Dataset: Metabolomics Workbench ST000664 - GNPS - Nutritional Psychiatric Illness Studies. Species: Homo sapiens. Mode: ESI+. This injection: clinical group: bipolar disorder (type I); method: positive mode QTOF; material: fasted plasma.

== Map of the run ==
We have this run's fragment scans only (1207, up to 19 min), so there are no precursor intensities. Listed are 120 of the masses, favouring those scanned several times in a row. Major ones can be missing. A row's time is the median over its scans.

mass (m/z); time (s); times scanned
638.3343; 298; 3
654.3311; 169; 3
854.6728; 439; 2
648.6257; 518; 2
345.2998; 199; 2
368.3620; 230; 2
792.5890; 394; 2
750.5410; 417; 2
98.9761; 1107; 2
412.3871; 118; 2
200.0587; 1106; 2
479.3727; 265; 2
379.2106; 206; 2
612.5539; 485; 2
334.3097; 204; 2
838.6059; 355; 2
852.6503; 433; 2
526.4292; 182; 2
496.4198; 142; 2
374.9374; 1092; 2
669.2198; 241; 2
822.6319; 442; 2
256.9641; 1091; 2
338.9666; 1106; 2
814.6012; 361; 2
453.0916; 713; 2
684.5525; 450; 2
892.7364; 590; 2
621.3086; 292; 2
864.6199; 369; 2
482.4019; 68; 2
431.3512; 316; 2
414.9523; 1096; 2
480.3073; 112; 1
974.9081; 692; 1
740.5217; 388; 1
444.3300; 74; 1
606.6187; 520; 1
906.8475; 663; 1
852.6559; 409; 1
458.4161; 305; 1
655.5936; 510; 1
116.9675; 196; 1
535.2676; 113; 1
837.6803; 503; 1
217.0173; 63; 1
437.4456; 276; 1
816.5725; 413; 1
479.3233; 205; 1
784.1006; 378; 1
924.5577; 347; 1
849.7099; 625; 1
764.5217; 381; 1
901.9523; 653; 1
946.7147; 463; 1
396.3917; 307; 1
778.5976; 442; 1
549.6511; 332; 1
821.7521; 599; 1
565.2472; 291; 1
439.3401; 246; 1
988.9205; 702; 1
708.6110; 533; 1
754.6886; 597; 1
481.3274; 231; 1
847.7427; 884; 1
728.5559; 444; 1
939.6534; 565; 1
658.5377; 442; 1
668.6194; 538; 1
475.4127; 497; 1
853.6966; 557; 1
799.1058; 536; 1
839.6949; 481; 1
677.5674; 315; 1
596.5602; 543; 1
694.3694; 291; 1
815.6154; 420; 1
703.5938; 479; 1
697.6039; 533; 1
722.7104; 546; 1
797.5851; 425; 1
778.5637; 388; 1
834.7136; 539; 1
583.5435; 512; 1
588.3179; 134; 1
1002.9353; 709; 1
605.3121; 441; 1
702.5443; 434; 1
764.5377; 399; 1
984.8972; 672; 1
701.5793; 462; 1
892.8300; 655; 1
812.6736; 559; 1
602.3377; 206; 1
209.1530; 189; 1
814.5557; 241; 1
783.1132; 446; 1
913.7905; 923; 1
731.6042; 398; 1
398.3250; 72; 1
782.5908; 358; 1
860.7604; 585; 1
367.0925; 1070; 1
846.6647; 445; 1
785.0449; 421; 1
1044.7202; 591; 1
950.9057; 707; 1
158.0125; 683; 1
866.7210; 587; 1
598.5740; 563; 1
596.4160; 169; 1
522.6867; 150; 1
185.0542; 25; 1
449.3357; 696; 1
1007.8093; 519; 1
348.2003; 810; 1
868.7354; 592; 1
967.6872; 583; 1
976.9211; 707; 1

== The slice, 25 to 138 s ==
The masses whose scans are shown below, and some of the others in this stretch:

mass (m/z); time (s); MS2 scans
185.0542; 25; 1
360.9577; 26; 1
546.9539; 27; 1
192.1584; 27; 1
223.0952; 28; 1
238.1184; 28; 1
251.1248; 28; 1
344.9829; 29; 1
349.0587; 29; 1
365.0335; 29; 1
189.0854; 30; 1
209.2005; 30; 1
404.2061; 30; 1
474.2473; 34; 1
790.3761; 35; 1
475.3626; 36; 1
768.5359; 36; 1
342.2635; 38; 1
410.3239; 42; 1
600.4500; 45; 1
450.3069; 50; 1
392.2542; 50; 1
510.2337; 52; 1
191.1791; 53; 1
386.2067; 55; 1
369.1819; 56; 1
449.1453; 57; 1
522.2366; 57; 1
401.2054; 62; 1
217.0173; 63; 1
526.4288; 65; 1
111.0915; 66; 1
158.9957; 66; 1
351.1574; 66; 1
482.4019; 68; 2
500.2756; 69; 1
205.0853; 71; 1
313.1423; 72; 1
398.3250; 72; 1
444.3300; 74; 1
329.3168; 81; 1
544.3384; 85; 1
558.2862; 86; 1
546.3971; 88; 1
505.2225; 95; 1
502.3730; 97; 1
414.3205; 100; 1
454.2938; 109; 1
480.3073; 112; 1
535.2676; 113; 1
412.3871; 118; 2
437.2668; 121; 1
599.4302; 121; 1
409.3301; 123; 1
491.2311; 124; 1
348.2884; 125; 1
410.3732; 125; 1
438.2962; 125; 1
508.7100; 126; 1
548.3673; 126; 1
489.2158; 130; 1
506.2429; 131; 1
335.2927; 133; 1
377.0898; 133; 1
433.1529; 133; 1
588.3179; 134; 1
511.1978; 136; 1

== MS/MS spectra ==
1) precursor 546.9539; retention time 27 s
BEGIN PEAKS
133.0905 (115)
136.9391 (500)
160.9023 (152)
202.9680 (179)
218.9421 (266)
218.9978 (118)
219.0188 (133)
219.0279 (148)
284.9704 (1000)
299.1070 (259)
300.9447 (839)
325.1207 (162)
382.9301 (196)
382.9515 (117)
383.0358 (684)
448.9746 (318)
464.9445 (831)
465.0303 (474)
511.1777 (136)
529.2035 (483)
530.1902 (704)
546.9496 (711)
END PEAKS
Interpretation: Reads as inorganic or metal-containing ion. This scan alone may not settle the call.

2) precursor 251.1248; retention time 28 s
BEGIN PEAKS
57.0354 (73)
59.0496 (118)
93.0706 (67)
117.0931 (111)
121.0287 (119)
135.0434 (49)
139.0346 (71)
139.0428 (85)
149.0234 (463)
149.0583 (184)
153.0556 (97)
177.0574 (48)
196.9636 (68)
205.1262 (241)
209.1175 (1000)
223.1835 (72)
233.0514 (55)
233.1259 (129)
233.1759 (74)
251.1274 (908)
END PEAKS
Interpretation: Ion formula probably C12H20NaO4+. This spectrum alone may not be enough to confirm it.
Assigned peaks:
- 59.0496 C3H7O+
- 93.0706 C7H9+
- 121.0287 C7H5O2+
- 135.0434 C8H7O2+
- 149.0583 C7H10NaO2+
- 153.0556 C8H9O3+
- 209.1175 C12H17O3+
- 251.1274 C12H20NaO4+ precursor

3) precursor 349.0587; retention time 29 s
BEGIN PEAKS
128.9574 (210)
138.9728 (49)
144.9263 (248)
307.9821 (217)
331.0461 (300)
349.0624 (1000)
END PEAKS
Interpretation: Reads as inorganic or metal-containing ion.

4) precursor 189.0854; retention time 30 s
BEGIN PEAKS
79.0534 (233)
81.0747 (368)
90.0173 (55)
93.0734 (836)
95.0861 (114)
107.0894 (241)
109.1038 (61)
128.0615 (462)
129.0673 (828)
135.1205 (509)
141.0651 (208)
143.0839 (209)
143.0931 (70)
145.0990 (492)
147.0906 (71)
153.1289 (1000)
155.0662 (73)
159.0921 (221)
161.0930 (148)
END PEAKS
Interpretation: Low-mass fragments fit 141.0651 C6H9N2O2+.

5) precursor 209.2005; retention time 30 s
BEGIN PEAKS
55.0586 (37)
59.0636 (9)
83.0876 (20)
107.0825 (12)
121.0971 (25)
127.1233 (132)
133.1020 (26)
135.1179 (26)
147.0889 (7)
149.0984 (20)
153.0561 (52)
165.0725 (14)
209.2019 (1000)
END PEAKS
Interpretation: Ion formula probably C13H25N2+.

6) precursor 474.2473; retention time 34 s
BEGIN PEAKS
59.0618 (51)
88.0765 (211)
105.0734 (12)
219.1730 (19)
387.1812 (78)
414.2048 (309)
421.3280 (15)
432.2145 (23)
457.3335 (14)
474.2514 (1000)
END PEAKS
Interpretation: Low-mass fragments fit 88.0765 C4H10NO+. Tentative formulas, best first: C26H36NO7+, score 0.39.

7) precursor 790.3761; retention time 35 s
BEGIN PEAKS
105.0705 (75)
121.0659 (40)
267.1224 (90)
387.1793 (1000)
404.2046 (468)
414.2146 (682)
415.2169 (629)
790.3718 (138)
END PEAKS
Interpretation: Ion formula probably C44H56NO12+. Another ion of the same compound would help confirm this.
Assigned peaks:
- 105.0705 C8H9+
- 121.0659 C8H9O+
- 267.1224 C14H19O5+
- 387.1793 C22H27O6+
- 404.2046 C19H32O9+•
- 414.2146 C20H32NO8+
- 415.2169 C17H35O11+
- 790.3718 C44H56NO12+ precursor

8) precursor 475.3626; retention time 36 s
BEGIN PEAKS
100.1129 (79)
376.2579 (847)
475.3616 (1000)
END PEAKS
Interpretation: Low-mass fragments fit 100.1129 C6H14N+. Tentative formulas, best first: C27H47N4O3+, score 0.13.

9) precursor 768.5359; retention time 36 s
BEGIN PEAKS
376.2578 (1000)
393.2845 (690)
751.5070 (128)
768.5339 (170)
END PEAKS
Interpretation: Ion formula probably C42H70N7O6+. Another ion of the same compound would help confirm this.

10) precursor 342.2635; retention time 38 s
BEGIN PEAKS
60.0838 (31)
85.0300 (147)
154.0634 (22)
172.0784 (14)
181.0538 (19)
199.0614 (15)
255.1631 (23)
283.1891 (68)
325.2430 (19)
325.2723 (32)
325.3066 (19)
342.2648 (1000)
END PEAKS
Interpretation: Ion formula probably C19H36NO4+.

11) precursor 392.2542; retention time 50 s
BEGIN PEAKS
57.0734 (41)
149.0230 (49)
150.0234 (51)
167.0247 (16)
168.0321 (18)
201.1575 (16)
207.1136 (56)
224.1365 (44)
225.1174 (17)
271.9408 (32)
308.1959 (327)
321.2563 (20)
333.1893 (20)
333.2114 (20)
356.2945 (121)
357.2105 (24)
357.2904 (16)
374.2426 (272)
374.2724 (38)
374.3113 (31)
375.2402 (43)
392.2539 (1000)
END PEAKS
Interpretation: Ion C21H34N3O4+, likely [M+H]+ of C21H33N3O4; structure open. This scan alone may not settle the call.
Assigned peaks:
- 149.0230 C8H5O3+
- 207.1136 C11H15N2O2+
- 308.1959 C16H26N3O3+ (loss of C5H8O)
- 374.2426 C21H32N3O3+ (loss of H2O)
- 392.2539 C21H34N3O4+ precursor

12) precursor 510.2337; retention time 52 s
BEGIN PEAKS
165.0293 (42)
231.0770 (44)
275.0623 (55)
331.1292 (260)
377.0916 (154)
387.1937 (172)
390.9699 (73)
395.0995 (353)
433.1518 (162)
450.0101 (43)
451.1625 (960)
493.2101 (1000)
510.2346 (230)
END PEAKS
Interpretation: Precursor loses NH3 to 493.2101, C3H9N to 451.1625. Tentative formulas, best first: C29H33N3NaO4+, score 0.14; C25H37ClN3O6+, score 0.11.

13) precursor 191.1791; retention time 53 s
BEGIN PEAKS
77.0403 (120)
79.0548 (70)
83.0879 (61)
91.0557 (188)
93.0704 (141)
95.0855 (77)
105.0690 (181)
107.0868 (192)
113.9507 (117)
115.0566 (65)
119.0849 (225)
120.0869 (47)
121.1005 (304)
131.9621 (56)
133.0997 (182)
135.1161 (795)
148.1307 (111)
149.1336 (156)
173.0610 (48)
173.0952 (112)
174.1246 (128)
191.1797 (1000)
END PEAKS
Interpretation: Ion formula C14H23+; adduct and structure open. This scan alone may not settle the call.
Assigned peaks:
- 79.0548 C6H7+
- 93.0704 C7H9+ (loss of C7H14)
- 95.0855 C7H11+ (loss of C7H12)
- 105.0690 C8H9+ (loss of C6H14)
- 119.0849 C9H11+ (loss of C5H12)
- 121.1005 C9H13+ (loss of C5H10)
- 135.1161 C10H15+ (loss of C4H8)
- 149.1336 C11H17+ (loss of C3H6)
- 191.1797 C14H23+ precursor

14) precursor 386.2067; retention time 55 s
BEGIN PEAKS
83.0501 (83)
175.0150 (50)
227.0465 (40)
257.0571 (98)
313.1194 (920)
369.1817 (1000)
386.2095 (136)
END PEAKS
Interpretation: Ion formula probably C19H33NO5P+.
Assigned peaks:
- 83.0501 C5H7O+
- 175.0150 C6H8O4P+
- 227.0465 C10H12O4P+
- 257.0571 C11H14O5P+
- 313.1194 C15H22O5P+ (loss of C4H11N)
- 369.1817 C19H30O5P+ (loss of NH3)
- 386.2095 C19H33NO5P+ precursor

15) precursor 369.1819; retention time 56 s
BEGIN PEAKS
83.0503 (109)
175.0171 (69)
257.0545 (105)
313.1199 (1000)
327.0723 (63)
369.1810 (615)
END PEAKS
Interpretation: Ion formula probably C21H25N2O4+. This scan alone may not settle the call.
Assigned peaks:
- 257.0545 C13H9N2O4+
- 313.1199 C17H17N2O4+ (loss of C4H8)
- 369.1810 C21H25N2O4+ precursor

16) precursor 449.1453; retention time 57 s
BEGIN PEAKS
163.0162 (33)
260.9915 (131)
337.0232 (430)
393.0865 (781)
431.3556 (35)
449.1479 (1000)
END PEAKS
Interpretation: Precursor loses C4H8 to 393.0865. Tentative formulas, best first: C21H26N2O7P+, score 0.35.

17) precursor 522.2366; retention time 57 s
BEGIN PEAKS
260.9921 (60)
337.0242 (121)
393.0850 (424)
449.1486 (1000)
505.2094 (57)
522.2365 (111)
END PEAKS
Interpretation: Tentative formulas, best first: C23H40NO10S+, score 0.47.

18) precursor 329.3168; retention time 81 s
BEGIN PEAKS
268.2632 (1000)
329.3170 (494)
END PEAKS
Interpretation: Tentative formulas, best first: C19H41N2O2+, score 0.10.

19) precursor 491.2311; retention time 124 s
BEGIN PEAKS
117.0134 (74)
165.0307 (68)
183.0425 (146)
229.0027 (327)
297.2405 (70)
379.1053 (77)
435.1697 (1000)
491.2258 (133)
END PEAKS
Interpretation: Ion formula probably C23H41O7P2+.
Assigned peaks:
- 165.0307 C5H10O4P+
- 229.0027 C5H11O6P2+
- 379.1053 C15H25O7P2+
- 435.1697 C19H33O7P2+ (loss of C4H8)

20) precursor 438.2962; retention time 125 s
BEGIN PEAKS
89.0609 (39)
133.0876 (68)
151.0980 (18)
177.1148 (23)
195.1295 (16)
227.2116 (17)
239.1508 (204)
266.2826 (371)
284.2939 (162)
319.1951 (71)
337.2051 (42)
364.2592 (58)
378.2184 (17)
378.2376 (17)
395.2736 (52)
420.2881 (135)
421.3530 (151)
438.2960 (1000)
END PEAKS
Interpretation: Ion formula C21H45NO6P+; adduct and structure open. This scan alone may not settle the call.

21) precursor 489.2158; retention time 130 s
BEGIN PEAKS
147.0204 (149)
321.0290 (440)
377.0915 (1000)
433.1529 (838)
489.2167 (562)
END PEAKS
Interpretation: Ion formula probably C23H39O7P2+. Another ion of the same compound would help confirm this.
Assigned peaks:
- 147.0204 C5H8O3P+
- 321.0290 C11H15O7P2+
- 377.0915 C15H23O7P2+
- 433.1529 C19H31O7P2+ (loss of C4H8)
- 489.2167 C23H39O7P2+ precursor

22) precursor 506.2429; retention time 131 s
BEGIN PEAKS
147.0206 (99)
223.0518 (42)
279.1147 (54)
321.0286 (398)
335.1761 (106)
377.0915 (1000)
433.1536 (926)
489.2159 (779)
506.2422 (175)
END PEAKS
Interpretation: Ion C23H42NO7P2+, likely [M+NH4]+ of C23H38O7P2; structure open.
Assigned peaks:
- 147.0206 C5H8O3P+
- 223.0518 C11H12O3P+
- 279.1147 C15H20O3P+
- 321.0286 C11H15O7P2+
- 377.0915 C15H23O7P2+
- 433.1536 C19H31O7P2+ (loss of C4H11N)
- 489.2159 C23H39O7P2+ (loss of NH3)
- 506.2422 C23H42NO7P2+ precursor
Possible structures for C23H38O7P2 [M+NH4]+ (probability):
- CC(C)(C)c1cc(C(C)(C)C)c(OP2OCC3(CO2)COP(=O)(O)OC3)c(C(C)(C)C)c1 (in silico), p=18%
- other, p=82%

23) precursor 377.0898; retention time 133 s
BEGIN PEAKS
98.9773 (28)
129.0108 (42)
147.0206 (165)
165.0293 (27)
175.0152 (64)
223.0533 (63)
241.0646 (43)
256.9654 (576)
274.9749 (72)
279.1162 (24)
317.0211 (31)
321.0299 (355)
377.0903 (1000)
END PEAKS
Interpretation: Likely iron adduct ion: FeC17H23NO5+.

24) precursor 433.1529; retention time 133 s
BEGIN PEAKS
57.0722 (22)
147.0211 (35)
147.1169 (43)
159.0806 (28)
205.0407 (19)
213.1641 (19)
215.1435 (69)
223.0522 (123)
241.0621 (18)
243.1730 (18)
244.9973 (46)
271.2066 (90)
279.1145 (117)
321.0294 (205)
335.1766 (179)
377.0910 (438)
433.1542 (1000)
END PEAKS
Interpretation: Precursor loses C4H8 to 377.0910, H3PO4 to 335.1766. Low-mass fragments fit 147.1169 C11H15+. Tentative formulas, best first: C24H27NaO4P+, score 0.11.

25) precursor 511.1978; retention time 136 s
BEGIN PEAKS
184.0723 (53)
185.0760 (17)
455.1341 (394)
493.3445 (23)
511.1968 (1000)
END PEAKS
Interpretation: Elutes with scan 22, and the two masses fit one molecule, C23H38O7P2, as [M+NH4]+ there and [M+Na]+ here. So this ion is probably C23H38NaO7P2+.
Assigned peaks:
- 455.1341 C19H30NaO7P2+ (loss of C4H8)
- 511.1968 C23H38NaO7P2+ precursor

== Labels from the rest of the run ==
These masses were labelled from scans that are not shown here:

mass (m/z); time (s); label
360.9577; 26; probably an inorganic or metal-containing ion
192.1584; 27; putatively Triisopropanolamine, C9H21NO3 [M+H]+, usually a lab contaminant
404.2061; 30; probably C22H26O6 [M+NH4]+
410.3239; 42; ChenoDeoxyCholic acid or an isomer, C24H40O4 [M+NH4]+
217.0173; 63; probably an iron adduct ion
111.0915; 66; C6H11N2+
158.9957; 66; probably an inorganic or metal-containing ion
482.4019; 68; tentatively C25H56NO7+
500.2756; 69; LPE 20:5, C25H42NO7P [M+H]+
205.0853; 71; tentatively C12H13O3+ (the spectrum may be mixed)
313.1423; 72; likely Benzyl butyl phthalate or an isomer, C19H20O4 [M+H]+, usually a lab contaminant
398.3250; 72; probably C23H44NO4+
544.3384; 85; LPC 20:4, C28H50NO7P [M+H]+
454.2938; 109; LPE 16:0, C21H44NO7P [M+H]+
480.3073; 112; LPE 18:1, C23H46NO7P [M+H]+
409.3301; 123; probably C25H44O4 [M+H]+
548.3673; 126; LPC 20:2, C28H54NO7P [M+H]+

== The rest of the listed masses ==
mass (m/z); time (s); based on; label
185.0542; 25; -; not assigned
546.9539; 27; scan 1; probably an inorganic or metal-containing ion
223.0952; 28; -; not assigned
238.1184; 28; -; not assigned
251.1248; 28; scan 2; tentatively C12H20NaO4+
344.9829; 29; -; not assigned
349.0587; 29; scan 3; probably an inorganic or metal-containing ion
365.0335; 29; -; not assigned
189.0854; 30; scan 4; not assigned
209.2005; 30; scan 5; tentatively C13H25N2+
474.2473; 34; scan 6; not assigned
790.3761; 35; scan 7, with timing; probably [2M+NH4]+ of the molecule that gives 404.2061 (C22H26O6)
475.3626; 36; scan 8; not assigned
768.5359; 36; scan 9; tentatively C42H70N7O6+
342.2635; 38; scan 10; tentatively C19H36NO4+
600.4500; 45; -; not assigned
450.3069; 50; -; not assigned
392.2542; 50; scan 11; probably C21H33N3O4 [M+H]+
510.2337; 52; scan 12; not assigned
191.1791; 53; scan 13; probably C14H23+
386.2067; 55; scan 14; tentatively C19H33NO5P+
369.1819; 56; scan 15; tentatively C21H25N2O4+
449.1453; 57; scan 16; not assigned
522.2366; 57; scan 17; not assigned
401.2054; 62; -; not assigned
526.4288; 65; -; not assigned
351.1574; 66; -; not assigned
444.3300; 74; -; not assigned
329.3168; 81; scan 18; not assigned
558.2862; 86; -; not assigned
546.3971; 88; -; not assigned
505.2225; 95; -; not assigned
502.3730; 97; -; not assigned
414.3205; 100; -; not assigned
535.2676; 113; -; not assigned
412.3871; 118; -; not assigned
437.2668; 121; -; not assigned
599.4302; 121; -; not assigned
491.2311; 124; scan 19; tentatively C23H41O7P2+
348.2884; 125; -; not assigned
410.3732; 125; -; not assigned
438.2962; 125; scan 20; probably C21H45NO6P+
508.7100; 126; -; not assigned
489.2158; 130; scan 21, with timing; probably [M+H]+ of the molecule that gives 506.2429 (C23H38O7P2)
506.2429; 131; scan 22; probably C23H38O7P2 [M+NH4]+
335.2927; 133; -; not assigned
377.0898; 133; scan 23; probably an iron adduct ion
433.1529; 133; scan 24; not assigned
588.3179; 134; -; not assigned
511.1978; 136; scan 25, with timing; probably [M+Na]+ of the molecule that gives 506.2429 (C23H38O7P2)

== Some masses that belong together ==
- At 30 s, 2 masses probably come from one molecule, C22H26O6: 404.2061 [M+NH4]+ and 790.3761 [2M+NH4]+.
- At 131 s, 3 masses probably come from one molecule, C23H38O7P2: 506.2429 [M+NH4]+, 489.2158 [M+H]+ and 511.1978 [M+Na]+.